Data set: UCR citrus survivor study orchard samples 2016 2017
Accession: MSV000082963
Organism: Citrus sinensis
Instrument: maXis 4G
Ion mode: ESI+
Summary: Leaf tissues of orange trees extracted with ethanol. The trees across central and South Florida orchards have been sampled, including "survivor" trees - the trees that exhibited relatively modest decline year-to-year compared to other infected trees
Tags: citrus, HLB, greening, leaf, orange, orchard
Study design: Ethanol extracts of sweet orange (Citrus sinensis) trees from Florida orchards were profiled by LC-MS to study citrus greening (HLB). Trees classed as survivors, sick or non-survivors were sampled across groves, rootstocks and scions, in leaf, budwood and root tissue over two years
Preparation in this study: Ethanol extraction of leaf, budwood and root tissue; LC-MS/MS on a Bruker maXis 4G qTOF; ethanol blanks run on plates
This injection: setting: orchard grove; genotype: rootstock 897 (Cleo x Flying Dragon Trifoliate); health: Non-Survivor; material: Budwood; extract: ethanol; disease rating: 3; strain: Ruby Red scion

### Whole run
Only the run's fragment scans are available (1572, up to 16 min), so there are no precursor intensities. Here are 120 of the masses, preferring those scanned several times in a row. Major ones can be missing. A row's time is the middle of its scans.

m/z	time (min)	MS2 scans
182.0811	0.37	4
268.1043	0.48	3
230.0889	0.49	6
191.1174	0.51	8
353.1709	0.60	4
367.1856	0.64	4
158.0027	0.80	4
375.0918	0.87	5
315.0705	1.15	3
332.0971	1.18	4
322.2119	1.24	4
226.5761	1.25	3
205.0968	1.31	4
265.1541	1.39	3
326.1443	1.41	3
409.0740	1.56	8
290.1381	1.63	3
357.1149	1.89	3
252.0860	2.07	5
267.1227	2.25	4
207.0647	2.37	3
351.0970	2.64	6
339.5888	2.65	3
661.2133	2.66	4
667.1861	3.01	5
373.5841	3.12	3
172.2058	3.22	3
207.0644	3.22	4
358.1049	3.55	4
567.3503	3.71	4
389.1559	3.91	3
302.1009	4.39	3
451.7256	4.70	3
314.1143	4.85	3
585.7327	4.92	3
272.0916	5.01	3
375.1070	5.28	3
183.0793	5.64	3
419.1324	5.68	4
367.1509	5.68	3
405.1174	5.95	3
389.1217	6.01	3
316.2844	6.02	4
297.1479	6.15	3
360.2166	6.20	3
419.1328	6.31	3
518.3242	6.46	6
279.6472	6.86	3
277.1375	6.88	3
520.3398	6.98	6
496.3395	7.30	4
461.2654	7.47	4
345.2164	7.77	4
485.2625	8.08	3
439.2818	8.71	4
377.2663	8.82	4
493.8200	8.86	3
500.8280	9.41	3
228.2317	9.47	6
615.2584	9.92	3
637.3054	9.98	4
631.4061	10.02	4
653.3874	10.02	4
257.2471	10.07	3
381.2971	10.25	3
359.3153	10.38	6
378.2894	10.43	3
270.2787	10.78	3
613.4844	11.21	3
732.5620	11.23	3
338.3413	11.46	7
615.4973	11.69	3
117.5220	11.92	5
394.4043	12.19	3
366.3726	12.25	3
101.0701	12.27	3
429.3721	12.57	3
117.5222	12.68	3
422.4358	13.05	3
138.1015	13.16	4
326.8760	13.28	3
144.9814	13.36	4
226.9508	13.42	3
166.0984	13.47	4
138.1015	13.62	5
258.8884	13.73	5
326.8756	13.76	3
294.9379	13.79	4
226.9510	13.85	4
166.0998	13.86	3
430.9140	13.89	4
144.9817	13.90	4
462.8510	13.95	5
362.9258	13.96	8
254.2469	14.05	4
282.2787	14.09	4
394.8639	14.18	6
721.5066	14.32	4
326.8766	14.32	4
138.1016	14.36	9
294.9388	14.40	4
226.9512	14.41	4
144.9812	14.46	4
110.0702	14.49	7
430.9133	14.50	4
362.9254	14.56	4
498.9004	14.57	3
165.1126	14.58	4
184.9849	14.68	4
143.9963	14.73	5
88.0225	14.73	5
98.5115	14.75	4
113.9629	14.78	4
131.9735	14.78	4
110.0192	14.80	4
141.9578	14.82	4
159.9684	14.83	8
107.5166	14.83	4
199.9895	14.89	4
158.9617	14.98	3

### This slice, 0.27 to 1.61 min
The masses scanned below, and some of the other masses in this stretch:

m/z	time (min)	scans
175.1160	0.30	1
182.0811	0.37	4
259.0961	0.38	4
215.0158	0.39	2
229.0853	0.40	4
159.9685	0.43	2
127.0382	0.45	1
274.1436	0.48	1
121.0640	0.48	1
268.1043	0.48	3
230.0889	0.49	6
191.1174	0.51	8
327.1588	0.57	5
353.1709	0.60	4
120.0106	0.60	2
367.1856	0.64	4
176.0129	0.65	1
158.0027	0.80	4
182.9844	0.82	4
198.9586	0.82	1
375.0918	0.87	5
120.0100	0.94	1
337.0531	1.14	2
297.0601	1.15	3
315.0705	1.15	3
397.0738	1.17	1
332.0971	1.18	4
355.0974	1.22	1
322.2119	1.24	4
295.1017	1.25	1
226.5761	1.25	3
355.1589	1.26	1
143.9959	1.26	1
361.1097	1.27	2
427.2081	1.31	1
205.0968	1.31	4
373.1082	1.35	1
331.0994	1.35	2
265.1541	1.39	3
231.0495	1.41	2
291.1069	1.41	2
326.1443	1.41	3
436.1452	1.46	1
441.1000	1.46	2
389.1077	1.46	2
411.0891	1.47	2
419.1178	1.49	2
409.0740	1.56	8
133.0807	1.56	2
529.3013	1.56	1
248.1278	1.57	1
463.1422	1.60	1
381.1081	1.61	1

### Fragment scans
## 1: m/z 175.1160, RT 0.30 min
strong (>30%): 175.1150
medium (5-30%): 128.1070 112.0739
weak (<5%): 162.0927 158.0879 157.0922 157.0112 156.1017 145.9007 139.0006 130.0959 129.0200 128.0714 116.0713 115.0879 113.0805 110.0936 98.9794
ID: Precursor loses NH3 to 158.0879. Fragments with one fitting formula: 130.0959 C5H12N3O+, 113.0805 C4H9N4+.

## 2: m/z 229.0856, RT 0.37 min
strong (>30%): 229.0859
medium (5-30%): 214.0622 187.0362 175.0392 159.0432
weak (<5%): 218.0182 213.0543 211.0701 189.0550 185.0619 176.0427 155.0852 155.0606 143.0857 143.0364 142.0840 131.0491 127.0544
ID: Composition C14H13O3+; not identified further.
Annotated peaks: 127.0544 = C10H7+; 131.0491 = C9H7O+; 143.0857 = C11H11+; 155.0852 = C12H11+; 159.0432 = C10H7O2+; 175.0392 = C10H7O3+; 189.0550 = C11H9O3+; 213.0543 = C13H9O3+; 229.0859 = C14H13O3+ (precursor)
Structure candidates, most likely first: Marmesin, CC(C)(O)C1Cc2cc3ccc(=O)oc3cc2O1 as [M+H-H2O]+, p=9%; 2-prop-1-en-2-yl-2,3-dihydrofuro[2,3-g]chromen-6-one, C=C(C)C1Cc2cc3oc(=O)ccc3cc2O1 as [M+H]+, p=7%; something else, p=84%

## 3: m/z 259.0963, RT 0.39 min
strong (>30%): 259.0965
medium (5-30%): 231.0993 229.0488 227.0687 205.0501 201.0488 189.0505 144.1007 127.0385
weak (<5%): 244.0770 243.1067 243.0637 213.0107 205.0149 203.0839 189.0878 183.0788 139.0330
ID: Composition C15H15O4+; not identified further.
Annotated peaks: 127.0385 = C6H7O3+; 183.0788 = C13H11O+; 205.0501 = C11H9O4+; 227.0687 = C14H11O3+; 229.0488 = C13H9O4+; 231.0993 = C14H15O3+; 243.0637 = C14H11O4+; 259.0965 = C15H15O4+ (precursor)
Structure candidates for C15H14O4 [M+H]+, most likely first: 5-Methoxyseselin, COc1cc2c(c3oc(=O)ccc13)C=CC(C)(C)O2, p=10%; Xanthoxyletin, COc1c2c(cc3oc(=O)ccc13)OC(C)(C)C=C2, p=6%; 4-methoxy-8,8-dimethylpyrano[2,3-f]chromen-2-one, COc1cc(=O)oc2c3c(ccc12)OC(C)(C)C=C3, p=5%; something else, p=79%

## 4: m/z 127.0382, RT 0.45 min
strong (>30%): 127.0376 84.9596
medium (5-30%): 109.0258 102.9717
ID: Ion formula probably C6H7O3+. May be an in-source fragment.

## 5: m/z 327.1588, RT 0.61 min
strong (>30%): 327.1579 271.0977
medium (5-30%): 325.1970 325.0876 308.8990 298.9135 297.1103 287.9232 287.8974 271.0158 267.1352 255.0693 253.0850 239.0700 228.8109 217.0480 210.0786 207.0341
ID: Composition C20H23O4+; not identified further.
Annotated peaks: 217.0480 = C12H9O4+; 239.0700 = C15H11O3+; 253.0850 = C16H13O3+; 267.1352 = C18H19O2+; 271.0977 = C16H15O4+; 297.1103 = C18H17O4+; 327.1579 = C20H23O4+ (precursor)

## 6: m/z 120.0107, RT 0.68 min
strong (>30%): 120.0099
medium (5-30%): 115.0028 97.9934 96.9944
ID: Ion formula probably C3H6NO2S+. This scan alone may not settle the call.

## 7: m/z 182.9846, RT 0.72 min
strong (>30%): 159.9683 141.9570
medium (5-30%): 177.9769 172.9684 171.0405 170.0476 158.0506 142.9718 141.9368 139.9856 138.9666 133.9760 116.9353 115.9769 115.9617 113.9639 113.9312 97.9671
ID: Reads as inorganic or metal-containing ion.

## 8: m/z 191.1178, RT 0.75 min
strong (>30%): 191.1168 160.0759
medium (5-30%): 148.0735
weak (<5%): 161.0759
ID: C11H15N2O+; most likely C11H14N2O as [M+H]+. No structure assigned. Likely class: Indoles and derivatives. This scan alone may not settle the call.
Annotated peaks: 160.0759 = C10H10NO+; 191.1168 = C11H15N2O+ (precursor)
Structure candidates for C11H14N2O [M+H]+, most likely first: N-Methylserotonin, CNCCc1c[nH]c2ccc(O)cc12, p=22%; Norpsilocin, CNCCc1c[nH]c2cccc(O)c12, p=6%; alline, CN1CCC2(O)c3ccccc3NC12, p=4%; something else, p=68%

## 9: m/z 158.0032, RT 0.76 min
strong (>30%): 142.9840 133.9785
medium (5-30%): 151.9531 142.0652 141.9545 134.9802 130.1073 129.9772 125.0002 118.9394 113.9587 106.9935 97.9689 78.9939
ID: Reads as inorganic or metal-containing ion. This scan alone may not settle the call.

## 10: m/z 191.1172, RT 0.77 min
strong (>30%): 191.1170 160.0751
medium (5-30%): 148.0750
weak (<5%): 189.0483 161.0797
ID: C11H15N2O+; most likely C11H14N2O as [M+H]+. No structure assigned. Likely class: Indoles and derivatives. This scan alone may not settle the call.
Annotated peaks: 148.0750 = C9H10NO+; 160.0751 = C10H10NO+; 191.1170 = C11H15N2O+ (precursor)
Structure candidates for C11H14N2O [M+H]+, most likely first: N-Methylserotonin, CNCCc1c[nH]c2ccc(O)cc12, p=22%; Norpsilocin, CNCCc1c[nH]c2cccc(O)c12, p=6%; alline, CN1CCC2(O)c3ccccc3NC12, p=4%; something else, p=68%

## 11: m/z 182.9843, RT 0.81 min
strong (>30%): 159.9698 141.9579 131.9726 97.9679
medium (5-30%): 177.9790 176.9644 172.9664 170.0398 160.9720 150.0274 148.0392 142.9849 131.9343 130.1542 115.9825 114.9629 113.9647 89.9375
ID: Reads as inorganic or metal-containing ion.

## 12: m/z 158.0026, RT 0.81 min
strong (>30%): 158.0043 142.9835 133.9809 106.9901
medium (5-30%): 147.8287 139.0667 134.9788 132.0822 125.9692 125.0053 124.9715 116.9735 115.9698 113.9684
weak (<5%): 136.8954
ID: Reads as inorganic or metal-containing ion.

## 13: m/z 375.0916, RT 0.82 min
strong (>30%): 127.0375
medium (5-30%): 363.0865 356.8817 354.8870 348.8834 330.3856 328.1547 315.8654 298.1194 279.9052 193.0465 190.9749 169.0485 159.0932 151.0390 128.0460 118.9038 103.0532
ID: Ion formula probably C15H19O11+. This scan alone may not settle the call.
Annotated peaks: 103.0532 = C8H7+; 127.0375 = C6H7O3+; 151.0390 = C8H7O3+; 169.0485 = C8H9O4+

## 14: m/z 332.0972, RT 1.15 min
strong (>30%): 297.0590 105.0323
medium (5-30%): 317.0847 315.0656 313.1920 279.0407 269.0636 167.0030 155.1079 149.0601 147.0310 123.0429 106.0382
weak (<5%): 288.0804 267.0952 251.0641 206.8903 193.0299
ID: C13H18NO9+; most likely C13H14O9 as [M+NH4]+. No structure assigned.
Annotated peaks: 105.0323 = C7H5O+; 123.0429 = C7H7O2+; 149.0601 = C9H9O2+; 269.0636 = C12H13O7+; 297.0590 = C13H13O8+
Structure candidates for C13H14O9 [M+NH4]+, most likely first: 2-benzoyloxy-3,4,5-trihydroxyhexanedioic acid, O=C(OC(C(=O)O)C(O)C(O)C(O)C(=O)O)c1ccccc1, p=50%; O=C(OC(C(O)C(=O)O)C(O)C(O)C(=O)O)c1ccccc1 (in silico), p=4%; something else, p=46%

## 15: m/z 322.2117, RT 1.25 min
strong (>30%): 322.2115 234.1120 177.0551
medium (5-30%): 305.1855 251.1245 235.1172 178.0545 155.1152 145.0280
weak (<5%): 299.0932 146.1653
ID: C17H28N3O3+; most likely C17H27N3O3 as [M+H]+. No structure assigned. Likely class: Phenols.
Annotated peaks: 145.0280 = C9H5O2+; 146.1653 = C7H20N3+; 177.0551 = C10H9O3+; 234.1120 = C13H16NO3+; 305.1855 = C17H25N2O3+; 322.2115 = C17H28N3O3+ (precursor)
Structure candidates for C17H27N3O3 [M+H]+, most likely first: COc1cc(C=CC(=O)NCCCNCCCCN)ccc1O (in silico), p=18%; COc1cc(C=CC(=O)NCCCCNCCCN)ccc1O, p=15%; something else, p=67%

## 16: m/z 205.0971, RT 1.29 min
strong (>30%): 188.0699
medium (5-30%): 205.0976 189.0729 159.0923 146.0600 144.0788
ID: Tryptophan, C11H12N2O2, [M+H]+, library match (level 2). SMILES OC(=O)C(N)Cc1c[nH]c2ccccc12 Alternative with the same formula: O=C(O)CNCc1c[nH]c2ccccc12.
Annotated peaks: 146.0600 = C9H8NO+; 159.0923 = C10H11N2+; 188.0699 = C11H10NO2+; 205.0976 = C11H13N2O2+ (precursor)

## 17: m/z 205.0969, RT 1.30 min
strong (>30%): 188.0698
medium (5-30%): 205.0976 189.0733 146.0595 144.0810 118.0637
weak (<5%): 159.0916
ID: Neutral formula C11H12N2O2 ([M+H]+); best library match Tryptophan, SMILES NC(Cc1c[nH]c2ccccc12)C(=O)O. The spectrum does not separate it from O=C(O)CNCc1c[nH]c2ccccc12. Class: Organoheterocyclic compounds > Indoles and derivatives.
Annotated peaks: 118.0637 = C8H8N+; 144.0810 = C10H10N+; 146.0595 = C9H8NO+; 159.0916 = C10H11N2+; 188.0698 = C11H10NO2+; 205.0976 = C11H13N2O2+ (precursor)

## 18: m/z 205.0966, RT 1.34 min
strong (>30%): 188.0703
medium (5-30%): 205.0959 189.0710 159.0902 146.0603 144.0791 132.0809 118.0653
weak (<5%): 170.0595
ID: Level 2: Tryptophan | C11H12N2O2 | [M+H]+ | NC(Cc1c[nH]c2ccccc12)C(=O)O Ambiguous: O=C(O)CNCc1c[nH]c2ccccc12 fits too.
Annotated peaks: 118.0653 = C8H8N+; 132.0809 = C9H10N+; 144.0791 = C10H10N+; 146.0603 = C9H8NO+; 159.0902 = C10H11N2+; 170.0595 = C11H8NO+; 188.0703 = C11H10NO2+; 205.0959 = C11H13N2O2+ (precursor)

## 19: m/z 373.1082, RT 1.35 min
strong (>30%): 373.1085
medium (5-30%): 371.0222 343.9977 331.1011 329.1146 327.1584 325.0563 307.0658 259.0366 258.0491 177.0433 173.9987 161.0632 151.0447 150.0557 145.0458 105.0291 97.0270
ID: Ion formula probably C14H22NaO10+. This scan alone may not settle the call.

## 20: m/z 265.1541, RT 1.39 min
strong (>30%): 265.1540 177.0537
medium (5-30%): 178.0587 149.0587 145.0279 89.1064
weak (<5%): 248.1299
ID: [M+H]+ of Feruloylputrescine (C14H20N2O3); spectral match. COc1cc(C=CC(=O)NCCCCN)ccc1O.
Annotated peaks: 89.1064 = C4H13N2+ (piece *NCCCCN); 145.0279 = C9H5O2+; 149.0587 = C9H9O2+ (piece *C=Cc1ccc(O)c(OC)c1); 177.0537 = C10H9O3+ feruloyl acylium; 265.1540 = C14H21N2O3+ (precursor)

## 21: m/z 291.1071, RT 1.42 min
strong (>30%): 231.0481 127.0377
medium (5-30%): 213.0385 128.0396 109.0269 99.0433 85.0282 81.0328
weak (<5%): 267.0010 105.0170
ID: Composition C12H19O8+; not identified further.
Annotated peaks: 81.0328 = C5H5O+; 85.0282 = C4H5O2+; 99.0433 = C5H7O2+; 105.0170 = C3H5O4+; 109.0269 = C6H5O2+; 127.0377 = C6H7O3+; 213.0385 = C9H9O6+; 231.0481 = C9H11O7+
Structure candidates for C12H20O9 [M+H-H2O]+, most likely first: CC(C)OC1OC(COC(=O)CC(=O)O)C(O)C(O)C1O (in silico), p=18%; something else, p=82%

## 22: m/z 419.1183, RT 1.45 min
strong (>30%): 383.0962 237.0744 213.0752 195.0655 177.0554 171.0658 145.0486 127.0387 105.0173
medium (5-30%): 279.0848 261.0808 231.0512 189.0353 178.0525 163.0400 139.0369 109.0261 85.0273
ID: C17H23O12+; most likely C17H22O12 as [M+H]+. No structure assigned. Likely class: Organooxygen compounds.
Annotated peaks: 85.0273 = C4H5O2+; 105.0173 = C3H5O4+; 127.0387 = C6H7O3+; 145.0486 = C6H9O4+; 171.0658 = C8H11O4+; 177.0554 = C10H9O3+; 195.0655 = C10H11O4+; 213.0752 = C10H13O5+; 237.0744 = C12H13O5+; 261.0808 = C7H17O10+; 279.0848 = C14H15O6+; 383.0962 = C17H19O10+
Structure candidates for C17H22O12 [M+H]+, most likely first: COc1cc(OC2OC(COC(=O)CC(=O)O)C(O)C(O)C2O)cc(OC)c1O (in silico), p=10%; COc1cc(OC2OC(COC(=O)CC(=O)O)C(O)C(O)C2O)cc(O)c1OC (in silico), p=3%; something else, p=87%

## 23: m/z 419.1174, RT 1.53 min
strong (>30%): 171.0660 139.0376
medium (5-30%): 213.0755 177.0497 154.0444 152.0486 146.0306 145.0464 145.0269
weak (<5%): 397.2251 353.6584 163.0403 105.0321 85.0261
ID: Ion formula probably C17H23O12+.
Annotated peaks: 105.0321 = C7H5O+; 139.0376 = C7H7O3+; 145.0269 = C9H5O2+; 171.0660 = C8H11O4+; 213.0755 = C10H13O5+

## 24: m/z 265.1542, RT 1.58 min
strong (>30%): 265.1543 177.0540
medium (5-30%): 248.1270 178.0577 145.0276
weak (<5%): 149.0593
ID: C14H20N2O3, seen as [M+H]+. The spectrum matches Feruloylputrescine, COc1cc(C=CC(=O)NCCCCN)ccc1O (MSI level 2). (Phenylpropanoids and polyketides / Cinnamic acids and derivatives).
Annotated peaks: 145.0276 = C9H5O2+; 149.0593 = C9H9O2+ (piece *C=Cc1ccc(O)c(OC)c1); 177.0540 = C10H9O3+ feruloyl acylium; 248.1270 = C14H18NO3+; 265.1543 = C14H21N2O3+ (precursor)

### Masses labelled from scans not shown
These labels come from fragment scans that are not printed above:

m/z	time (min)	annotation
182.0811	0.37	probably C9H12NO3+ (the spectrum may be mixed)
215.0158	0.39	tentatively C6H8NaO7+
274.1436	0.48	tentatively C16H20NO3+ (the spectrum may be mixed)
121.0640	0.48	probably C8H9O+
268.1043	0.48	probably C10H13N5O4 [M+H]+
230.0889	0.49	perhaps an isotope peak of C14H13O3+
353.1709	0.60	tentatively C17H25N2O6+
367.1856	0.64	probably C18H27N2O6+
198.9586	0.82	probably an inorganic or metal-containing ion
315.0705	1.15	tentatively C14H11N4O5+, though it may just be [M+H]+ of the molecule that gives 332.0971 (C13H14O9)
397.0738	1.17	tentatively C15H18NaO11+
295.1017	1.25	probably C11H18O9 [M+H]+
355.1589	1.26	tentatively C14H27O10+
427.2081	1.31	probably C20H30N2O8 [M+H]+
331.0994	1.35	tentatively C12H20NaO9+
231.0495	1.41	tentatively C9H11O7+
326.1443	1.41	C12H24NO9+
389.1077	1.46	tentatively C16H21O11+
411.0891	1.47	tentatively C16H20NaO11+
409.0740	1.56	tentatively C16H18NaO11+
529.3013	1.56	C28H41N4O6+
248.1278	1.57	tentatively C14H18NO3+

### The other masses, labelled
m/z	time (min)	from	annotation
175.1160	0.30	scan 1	not assigned
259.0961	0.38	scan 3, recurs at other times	C15H15O4+ (perhaps background, or a peak's tail)
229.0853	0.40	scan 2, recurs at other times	C14H13O3+ (perhaps background, or a peak's tail)
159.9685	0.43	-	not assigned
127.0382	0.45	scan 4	tentatively C6H7O3+
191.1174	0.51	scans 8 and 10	probably C11H14N2O [M+H]+
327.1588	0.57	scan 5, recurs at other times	C20H23O4+ (perhaps background, or a peak's tail)
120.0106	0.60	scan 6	tentatively C3H6NO2S+
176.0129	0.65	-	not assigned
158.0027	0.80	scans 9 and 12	probably an inorganic or metal-containing ion
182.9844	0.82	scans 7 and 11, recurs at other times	probably an inorganic or metal-containing ion (perhaps background, or a peak's tail)
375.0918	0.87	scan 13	tentatively C15H19O11+
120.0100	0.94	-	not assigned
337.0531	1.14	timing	probably [M+Na]+ of the molecule that gives 332.0971 (C13H14O9)
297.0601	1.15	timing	probably [M+H-H2O]+ of the molecule that gives 332.0971 (C13H14O9)
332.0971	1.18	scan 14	probably C13H14O9 [M+NH4]+
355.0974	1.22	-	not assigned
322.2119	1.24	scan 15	probably C17H27N3O3 [M+H]+
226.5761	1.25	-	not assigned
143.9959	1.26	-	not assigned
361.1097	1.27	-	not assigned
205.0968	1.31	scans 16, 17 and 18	putatively Tryptophan or an isomer, C11H12N2O2 [M+H]+
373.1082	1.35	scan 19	tentatively C14H22NaO10+
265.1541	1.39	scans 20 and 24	putatively Feruloylputrescine, C14H20N2O3 [M+H]+
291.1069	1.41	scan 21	C12H19O8+
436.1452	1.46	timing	probably [M+NH4]+ of the molecule that gives 419.1178 (C17H22O12)
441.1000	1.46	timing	probably [M+Na]+ of the molecule that gives 419.1178 (C17H22O12)
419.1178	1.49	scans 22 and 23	probably C17H22O12 [M+H]+
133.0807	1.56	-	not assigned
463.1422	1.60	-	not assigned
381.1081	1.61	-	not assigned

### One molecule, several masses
- At 1.18 min, 3 masses probably come from one molecule, C13H14O9: 332.0971 [M+NH4]+, 337.0531 [M+Na]+ and 297.0601 [M+H-H2O]+.
- At 1.49 min, 3 masses probably come from one molecule, C17H22O12: 419.1178 [M+H]+, 441.1000 [M+Na]+ and 436.1452 [M+NH4]+.